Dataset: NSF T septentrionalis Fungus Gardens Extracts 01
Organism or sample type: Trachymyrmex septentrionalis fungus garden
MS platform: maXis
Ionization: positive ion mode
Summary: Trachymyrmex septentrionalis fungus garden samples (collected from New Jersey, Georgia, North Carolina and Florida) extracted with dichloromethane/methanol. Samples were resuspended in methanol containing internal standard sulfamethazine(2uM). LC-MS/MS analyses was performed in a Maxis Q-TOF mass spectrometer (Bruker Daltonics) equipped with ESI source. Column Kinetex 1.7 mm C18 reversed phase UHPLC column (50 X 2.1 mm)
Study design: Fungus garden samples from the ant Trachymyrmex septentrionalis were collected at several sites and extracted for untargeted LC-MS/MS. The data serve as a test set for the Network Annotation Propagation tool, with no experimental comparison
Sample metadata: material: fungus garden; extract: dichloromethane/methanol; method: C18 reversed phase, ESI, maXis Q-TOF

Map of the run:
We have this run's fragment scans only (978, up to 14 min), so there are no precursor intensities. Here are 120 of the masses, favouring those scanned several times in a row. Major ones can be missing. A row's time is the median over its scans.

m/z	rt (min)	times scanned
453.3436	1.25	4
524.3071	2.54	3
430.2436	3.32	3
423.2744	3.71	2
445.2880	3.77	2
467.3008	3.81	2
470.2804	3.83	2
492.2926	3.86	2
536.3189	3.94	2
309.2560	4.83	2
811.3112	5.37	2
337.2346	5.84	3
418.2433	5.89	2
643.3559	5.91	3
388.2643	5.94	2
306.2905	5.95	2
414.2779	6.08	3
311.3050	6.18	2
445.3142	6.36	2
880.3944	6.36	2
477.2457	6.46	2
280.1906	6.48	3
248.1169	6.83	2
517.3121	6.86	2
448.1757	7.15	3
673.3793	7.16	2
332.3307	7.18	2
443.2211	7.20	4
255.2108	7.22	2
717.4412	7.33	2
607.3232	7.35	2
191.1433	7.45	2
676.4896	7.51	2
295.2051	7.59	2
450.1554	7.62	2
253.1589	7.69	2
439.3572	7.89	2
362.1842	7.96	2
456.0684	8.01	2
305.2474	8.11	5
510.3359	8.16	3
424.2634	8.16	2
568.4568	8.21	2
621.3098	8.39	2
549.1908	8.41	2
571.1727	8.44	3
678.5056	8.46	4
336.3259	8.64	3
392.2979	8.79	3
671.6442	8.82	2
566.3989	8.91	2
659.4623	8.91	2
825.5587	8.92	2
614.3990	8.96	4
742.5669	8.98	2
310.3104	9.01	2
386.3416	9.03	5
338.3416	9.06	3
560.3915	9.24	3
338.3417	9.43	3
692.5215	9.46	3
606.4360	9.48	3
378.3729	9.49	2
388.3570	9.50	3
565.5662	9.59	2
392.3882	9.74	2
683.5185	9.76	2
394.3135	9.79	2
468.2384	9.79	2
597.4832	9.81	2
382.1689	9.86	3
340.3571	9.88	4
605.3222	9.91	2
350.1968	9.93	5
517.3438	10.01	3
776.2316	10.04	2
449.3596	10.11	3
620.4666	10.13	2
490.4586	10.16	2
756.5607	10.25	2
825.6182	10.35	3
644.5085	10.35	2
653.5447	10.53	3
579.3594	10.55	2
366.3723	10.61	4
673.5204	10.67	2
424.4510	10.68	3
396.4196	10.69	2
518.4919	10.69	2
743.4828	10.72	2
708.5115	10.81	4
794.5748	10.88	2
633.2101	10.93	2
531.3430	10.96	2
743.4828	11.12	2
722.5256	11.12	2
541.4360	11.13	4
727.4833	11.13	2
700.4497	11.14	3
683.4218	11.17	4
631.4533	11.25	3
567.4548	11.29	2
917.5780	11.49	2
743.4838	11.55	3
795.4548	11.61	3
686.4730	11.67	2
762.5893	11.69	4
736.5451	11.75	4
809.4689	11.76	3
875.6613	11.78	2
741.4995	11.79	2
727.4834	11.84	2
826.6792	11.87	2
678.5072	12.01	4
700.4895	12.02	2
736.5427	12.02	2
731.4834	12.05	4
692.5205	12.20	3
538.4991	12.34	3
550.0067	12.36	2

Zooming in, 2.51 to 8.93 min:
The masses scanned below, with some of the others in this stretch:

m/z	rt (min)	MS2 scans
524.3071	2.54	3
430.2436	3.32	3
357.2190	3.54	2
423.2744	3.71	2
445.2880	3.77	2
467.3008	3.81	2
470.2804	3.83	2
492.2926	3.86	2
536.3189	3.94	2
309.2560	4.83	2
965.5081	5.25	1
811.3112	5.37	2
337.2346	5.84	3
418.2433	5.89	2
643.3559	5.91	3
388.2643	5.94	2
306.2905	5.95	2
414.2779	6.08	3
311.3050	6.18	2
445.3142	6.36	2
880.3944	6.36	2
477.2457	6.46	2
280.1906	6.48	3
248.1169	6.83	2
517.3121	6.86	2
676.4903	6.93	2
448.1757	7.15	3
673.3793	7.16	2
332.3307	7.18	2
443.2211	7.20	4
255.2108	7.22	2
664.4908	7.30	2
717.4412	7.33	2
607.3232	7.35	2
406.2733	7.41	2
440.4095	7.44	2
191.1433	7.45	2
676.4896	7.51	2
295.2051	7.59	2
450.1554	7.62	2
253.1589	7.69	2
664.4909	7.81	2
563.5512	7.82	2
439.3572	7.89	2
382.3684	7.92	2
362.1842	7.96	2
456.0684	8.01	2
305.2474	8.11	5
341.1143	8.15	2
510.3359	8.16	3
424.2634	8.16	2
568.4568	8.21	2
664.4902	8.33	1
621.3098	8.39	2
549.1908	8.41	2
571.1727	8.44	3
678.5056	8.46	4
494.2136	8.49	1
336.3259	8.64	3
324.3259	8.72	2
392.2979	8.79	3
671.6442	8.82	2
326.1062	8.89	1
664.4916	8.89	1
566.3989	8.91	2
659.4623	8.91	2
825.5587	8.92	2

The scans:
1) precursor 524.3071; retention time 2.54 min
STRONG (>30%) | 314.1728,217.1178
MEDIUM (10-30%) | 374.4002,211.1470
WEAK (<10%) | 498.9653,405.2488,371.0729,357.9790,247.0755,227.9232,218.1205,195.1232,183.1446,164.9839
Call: Likely formula C25H41N5O7 ([M+H]+, ion C25H42N5O7+). Class: Polypeptides.
Annotated peaks:
  405.2488 C21H33N4O4+
  247.0755 C17H11O2+
  217.1178 C9H17N2O4+
  211.1470 C16H19+
Possible structures for C25H41N5O7 [M+H]+ (probability):
  CCC(C)C(NC(=O)C1CCCN1)C(=O)N1CCCC1C(=O)N1CCCC1C(=O)NC(C(=O)O)C(C)O (in silico): 16%
  CC(C)CC(NC(=O)C1CCCN1)C(=O)N1CCCC1C(=O)N1CCCC1C(=O)NC(C(=O)O)C(C)O (in silico): 8%
  other: 76%

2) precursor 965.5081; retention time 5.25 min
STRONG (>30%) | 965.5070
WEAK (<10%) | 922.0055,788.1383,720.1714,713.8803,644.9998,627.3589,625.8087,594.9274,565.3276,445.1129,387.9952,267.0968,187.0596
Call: Best ion formula, uncertain: C48H78NaO18+.

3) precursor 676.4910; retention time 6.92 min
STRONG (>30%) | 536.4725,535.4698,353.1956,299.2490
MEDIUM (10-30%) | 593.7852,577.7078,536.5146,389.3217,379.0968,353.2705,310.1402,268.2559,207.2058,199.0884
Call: [M+H]+ of PE 31:1, C36H70NO8P (rule-based lipid annotation). Sum composition; the individual chains are not resolved.
Annotated peaks:
  535.4698 C34H63O4+
  353.2705 C24H35NO+•
  310.1402 C12H25NO6P+

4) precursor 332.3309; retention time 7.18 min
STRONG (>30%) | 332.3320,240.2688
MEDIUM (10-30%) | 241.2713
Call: [M]+ of C23H42N: Benzyl-dimethyl-tetradecylammonium, CCCCCCCCCCCCCC[N+](C)(C)Cc1ccccc1, or an isomer much like it. Class: Benzene and substituted derivatives.
Annotated peaks:
  332.3320 C23H42N+ (precursor)
  240.2688 C16H34N+ (C7H8 lost)

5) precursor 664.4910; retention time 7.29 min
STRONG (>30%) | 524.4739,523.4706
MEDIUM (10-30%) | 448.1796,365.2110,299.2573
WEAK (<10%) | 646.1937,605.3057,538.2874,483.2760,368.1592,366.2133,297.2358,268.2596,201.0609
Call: Fragments are those of a phosphatidylethanolamine. Mass fits PE 30:0, C35H70NO8P, as [M+H]+. Sum composition; the individual chains are not resolved.
Annotated peaks:
  523.4706 C33H63O4+
  299.2573 C18H35O3+

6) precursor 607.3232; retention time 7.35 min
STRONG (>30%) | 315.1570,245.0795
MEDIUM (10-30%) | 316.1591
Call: Ion formula C34H48NaO8+; adduct and structure open. Class: Benzene and substituted derivatives.
Annotated peaks:
  315.1570 C17H24NaO4+
  245.0795 C14H13O4+

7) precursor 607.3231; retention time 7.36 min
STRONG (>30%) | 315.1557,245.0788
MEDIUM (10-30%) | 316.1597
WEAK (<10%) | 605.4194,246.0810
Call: Ion formula C34H48NaO8+; adduct and structure open. Class: Benzene and substituted derivatives.
Annotated peaks:
  315.1557 C17H24NaO4+
  245.0788 C12H14NaO4+

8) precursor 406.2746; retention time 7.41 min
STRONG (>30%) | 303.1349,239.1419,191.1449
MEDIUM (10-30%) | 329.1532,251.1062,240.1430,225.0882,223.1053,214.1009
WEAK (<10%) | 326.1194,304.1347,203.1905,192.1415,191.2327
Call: Best ion formula, uncertain: C27H36NO2+. A better scan would help confirm this.

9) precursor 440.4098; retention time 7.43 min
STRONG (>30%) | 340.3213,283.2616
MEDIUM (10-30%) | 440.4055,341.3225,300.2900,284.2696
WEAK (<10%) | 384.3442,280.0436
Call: Likely formula C27H53NO3 ([M+H]+, ion C27H54NO3+). Class: Fatty Acyls.
Annotated peaks:
  440.4055 C27H54NO3+ (precursor)
  340.3213 C21H42NO2+
  300.2900 C18H38NO2+
  283.2616 C18H35O2+
Possible structures for C27H53NO3 [M+H]+ (probability):
  CCCCCCCCCCCCCCCC(=O)OCCN1C(C)(C)CC(O)CC1(C)C (in silico): 21%
  other: 79%

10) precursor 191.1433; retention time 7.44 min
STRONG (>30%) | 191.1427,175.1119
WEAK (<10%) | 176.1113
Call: Best ion formula, uncertain: C13H19O+.
Annotated peaks:
  191.1427 C13H19O+ (precursor)
  175.1119 C12H15O+ (CH4 lost)

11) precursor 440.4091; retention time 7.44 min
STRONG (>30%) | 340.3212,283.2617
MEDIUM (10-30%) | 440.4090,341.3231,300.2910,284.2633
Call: Best ion formula, uncertain: C27H54NO3+. A better scan would help confirm this.
Annotated peaks:
  440.4090 C27H54NO3+ (precursor)
  340.3212 C21H42NO2+
  283.2617 C18H35O2+

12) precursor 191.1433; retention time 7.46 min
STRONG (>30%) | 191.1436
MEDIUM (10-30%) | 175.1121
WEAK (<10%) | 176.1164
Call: Ion formula C13H19O+; adduct and structure open.
Annotated peaks:
  191.1436 C13H19O+ (precursor)
  175.1121 C12H15O+ (CH4 lost)

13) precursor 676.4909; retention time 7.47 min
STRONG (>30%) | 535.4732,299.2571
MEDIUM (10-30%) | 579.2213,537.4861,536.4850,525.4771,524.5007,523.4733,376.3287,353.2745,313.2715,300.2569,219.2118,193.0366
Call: PE 31:1, C36H70NO8P, [M+H]+; phosphatidylethanolamine by its class-specific fragments. Sum composition; the individual chains are not resolved.
Annotated peaks:
  537.4861 C34H65O4+
  535.4732 C34H63O4+
  524.5007 C33H66NO3+
  523.4733 C33H63O4+
  299.2571 C18H35O3+
  193.0366 C9H7NO4+•

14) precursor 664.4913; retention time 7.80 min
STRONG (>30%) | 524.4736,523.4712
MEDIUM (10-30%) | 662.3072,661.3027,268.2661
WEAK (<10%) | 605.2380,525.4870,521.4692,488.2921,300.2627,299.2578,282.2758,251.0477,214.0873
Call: Lipid: PE 30:0 (C35H70NO8P, [M+H]+). Only the total of carbons and double bonds is known.
Annotated peaks:
  525.4870 C33H65O4+
  523.4712 C33H63O4+
  521.4692 C30H66O4P+
  299.2578 C18H35O3+

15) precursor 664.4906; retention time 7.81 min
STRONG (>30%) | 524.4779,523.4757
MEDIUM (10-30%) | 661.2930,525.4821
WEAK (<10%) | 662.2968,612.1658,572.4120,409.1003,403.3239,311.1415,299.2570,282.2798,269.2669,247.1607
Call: phosphatidylethanolamine; PE 30:0; C35H70NO8P; [M+H]+. Sum composition; the individual chains are not resolved.
Annotated peaks:
  299.2570 C18H35O3+
  282.2798 C18H36NO+

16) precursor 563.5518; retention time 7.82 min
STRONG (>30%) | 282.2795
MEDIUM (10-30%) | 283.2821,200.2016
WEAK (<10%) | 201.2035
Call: Ion formula C36H71N2O2+; adduct and structure open.
Annotated peaks:
  282.2795 C18H36NO+
  200.2016 C12H26NO+

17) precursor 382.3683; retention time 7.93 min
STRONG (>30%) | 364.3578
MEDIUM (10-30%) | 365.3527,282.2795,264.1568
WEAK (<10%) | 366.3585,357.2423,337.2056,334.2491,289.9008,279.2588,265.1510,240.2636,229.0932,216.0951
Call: Ion formula C24H48NO2+; adduct and structure open.
Annotated peaks:
  364.3578 C24H46NO+ (H2O lost)
  282.2795 C18H36NO+

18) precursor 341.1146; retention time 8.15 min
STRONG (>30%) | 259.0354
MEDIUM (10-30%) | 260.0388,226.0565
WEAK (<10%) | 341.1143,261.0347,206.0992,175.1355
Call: Likely formula C19H20N2S2 ([M+H]+, ion C19H21N2S2+). Class: Benzothiazoles.
Annotated peaks:
  341.1143 C19H21N2S2+ (precursor)
  259.0354 C13H11N2S2+ (C6H10 lost)
  226.0565 C13H10N2S+•
  206.0992 C12H16NS+

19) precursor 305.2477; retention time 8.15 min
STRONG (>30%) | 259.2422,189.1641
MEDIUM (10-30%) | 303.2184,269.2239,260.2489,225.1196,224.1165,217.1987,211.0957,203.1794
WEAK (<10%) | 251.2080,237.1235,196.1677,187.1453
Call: Likely formula C20H32O2 ([M+H]+, ion C20H33O2+). Class: Prenol lipids.
Annotated peaks:
  260.2489 C19H32+•
  259.2422 C19H31+ (CH2O2 lost)
  203.1794 C15H23+
  189.1641 C14H21+
Possible structures for C20H32O2 [M+H]+ (probability):
  8(14)-Abietenic acid, CC(C)C1C=C2CCC3C(C)(C(=O)O)CCCC3(C)C2CC1: 37%
  8-Abietenic acid, CC(C)C1CCC2=C(CCC3C(C)(C(=O)O)CCCC23C)C1: 5%
  CCC1(C)C=C2CCC3C(C)(C(=O)O)CCCC3(C)C2CC1: 4%
  other: 54%

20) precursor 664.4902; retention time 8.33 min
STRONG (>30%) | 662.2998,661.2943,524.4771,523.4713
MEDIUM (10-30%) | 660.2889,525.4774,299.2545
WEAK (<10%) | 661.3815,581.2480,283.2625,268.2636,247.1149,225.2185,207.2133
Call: phosphatidylethanolamine; PE 30:0; C35H70NO8P; [M+H]+.
Annotated peaks:
  523.4713 C33H63O4+
  283.2625 C18H35O2+
  268.2636 C17H34NO+

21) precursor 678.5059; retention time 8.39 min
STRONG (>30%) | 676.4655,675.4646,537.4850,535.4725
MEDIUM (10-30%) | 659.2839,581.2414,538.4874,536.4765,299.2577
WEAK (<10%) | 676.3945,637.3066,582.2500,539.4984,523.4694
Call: Lipid: PE 31:0 (C36H72NO8P, [M+H]+).
Annotated peaks:
  537.4850 C34H65O4+
  535.4725 C34H63O4+
  523.4694 C33H63O4+
  299.2577 C18H35O3+

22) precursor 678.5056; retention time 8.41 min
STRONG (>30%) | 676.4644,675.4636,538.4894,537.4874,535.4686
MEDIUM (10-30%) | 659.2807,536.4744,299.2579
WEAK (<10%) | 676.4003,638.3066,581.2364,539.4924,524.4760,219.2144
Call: [M+H]+ of PE 31:0, C36H72NO8P (rule-based lipid annotation).
Annotated peaks:
  537.4874 C34H65O4+
  299.2579 C18H35O3+

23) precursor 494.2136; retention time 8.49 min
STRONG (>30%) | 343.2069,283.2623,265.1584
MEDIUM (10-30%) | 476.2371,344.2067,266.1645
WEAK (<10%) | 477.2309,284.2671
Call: Formula candidates: C24H36N3O4S2+ 0.20.

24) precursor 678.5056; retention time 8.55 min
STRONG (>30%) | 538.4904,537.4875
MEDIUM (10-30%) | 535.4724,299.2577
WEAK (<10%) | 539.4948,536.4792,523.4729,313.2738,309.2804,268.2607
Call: Level 3: PE 31:0 | C36H72NO8P | [M+H]+.
Annotated peaks:
  537.4875 C34H65O4+
  536.4792 C30H67NO4P+
  535.4724 C34H63O4+
  523.4729 C33H63O4+
  313.2738 C19H37O3+
  299.2577 C18H35O3+

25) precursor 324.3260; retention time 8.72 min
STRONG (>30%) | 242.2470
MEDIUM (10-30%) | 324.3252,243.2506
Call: Likely formula C21H41NO ([M+H]+, ion C21H42NO+).
Annotated peaks:
  324.3252 C21H42NO+ (precursor)
  242.2470 C15H32NO+ (C6H10 lost)
Possible structures for C21H41NO [M+H]+ (probability):
  CCCCCCCCCCCCCCC(=O)NC1CCCCC1 (in silico): 10%
  other: 90%

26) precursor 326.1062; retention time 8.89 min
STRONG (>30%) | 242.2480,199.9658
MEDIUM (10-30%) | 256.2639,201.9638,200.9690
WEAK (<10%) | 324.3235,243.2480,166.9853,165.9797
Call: Best ion formula, uncertain: C16H24NS3+.
Annotated peaks:
  199.9658 C7H6NS3+

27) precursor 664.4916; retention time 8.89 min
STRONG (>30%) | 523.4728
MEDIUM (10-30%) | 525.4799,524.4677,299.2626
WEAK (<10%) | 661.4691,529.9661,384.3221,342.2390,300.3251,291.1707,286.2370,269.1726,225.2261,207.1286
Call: Level 3: PE 30:0 | C35H70NO8P | [M+H]+. Only the total of carbons and double bonds is known.
Annotated peaks:
  524.4677 C32H62NO4+
  523.4728 C33H63O4+
  342.2390 C15H37NO5P+
  300.3251 C19H42NO+
  291.1707 C14H28O4P+
  286.2370 C16H32NO3+

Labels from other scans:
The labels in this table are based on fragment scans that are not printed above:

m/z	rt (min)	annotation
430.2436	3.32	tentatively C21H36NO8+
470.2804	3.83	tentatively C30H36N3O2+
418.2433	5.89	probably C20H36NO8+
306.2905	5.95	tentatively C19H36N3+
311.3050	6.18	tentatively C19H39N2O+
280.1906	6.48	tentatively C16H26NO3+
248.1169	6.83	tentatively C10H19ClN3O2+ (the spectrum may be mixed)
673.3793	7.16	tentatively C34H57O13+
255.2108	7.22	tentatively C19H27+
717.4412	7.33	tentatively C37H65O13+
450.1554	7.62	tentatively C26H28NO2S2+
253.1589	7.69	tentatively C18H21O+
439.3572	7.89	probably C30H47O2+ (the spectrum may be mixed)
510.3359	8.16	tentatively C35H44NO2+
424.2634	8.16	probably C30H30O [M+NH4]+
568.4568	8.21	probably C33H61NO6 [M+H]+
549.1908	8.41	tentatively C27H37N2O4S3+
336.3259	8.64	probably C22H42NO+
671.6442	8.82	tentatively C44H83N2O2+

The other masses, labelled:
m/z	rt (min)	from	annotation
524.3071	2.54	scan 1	probably C25H41N5O7 [M+H]+
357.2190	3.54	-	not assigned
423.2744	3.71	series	likely a PEG-type polymer or detergent, in a series with steps of C2H4O
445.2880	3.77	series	likely a PEG-type polymer or detergent, in a series with steps of C2H4O
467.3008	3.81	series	likely a PEG-type polymer or detergent, in a series with steps of C2H4O
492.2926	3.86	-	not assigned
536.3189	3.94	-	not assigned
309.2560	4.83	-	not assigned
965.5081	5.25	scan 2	tentatively C48H78NaO18+
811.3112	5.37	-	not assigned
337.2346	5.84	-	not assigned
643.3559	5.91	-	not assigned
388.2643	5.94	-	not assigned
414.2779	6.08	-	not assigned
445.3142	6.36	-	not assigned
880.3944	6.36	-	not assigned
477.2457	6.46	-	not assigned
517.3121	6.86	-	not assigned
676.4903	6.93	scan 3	PE 31:1, C36H70NO8P [M+H]+
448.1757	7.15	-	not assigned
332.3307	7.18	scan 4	Benzyl-dimethyl-tetradecylammonium or an isomer, C23H42N [M]+, usually a lab contaminant
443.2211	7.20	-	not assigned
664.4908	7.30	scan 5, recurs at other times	PE 30:0, C35H70NO8P [M+H]+ (perhaps background, or a peak's tail)
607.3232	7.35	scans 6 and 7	C34H48NaO8+
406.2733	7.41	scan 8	tentatively C27H36NO2+
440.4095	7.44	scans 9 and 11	probably C27H53NO3 [M+H]+
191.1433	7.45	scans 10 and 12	tentatively C13H19O+
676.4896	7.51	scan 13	PE 31:1, C36H70NO8P [M+H]+
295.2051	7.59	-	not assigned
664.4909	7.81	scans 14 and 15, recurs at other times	PE 30:0, C35H70NO8P [M+H]+ (perhaps background, or a peak's tail)
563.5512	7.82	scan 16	C36H71N2O2+
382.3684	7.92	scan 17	C24H48NO2+
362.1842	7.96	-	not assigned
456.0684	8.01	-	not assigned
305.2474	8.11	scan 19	probably C20H32O2 [M+H]+
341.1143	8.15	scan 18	probably C19H20N2S2 [M+H]+
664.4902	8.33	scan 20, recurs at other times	PE 30:0, C35H70NO8P [M+H]+ (perhaps background, or a peak's tail)
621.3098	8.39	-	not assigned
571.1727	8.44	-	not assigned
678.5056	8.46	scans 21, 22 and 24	PE 31:0, C36H72NO8P [M+H]+
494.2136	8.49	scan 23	not assigned
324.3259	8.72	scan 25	probably C21H41NO [M+H]+
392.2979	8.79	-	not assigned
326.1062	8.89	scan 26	tentatively C16H24NS3+
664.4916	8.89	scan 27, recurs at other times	PE 30:0, C35H70NO8P [M+H]+ (perhaps background, or a peak's tail)
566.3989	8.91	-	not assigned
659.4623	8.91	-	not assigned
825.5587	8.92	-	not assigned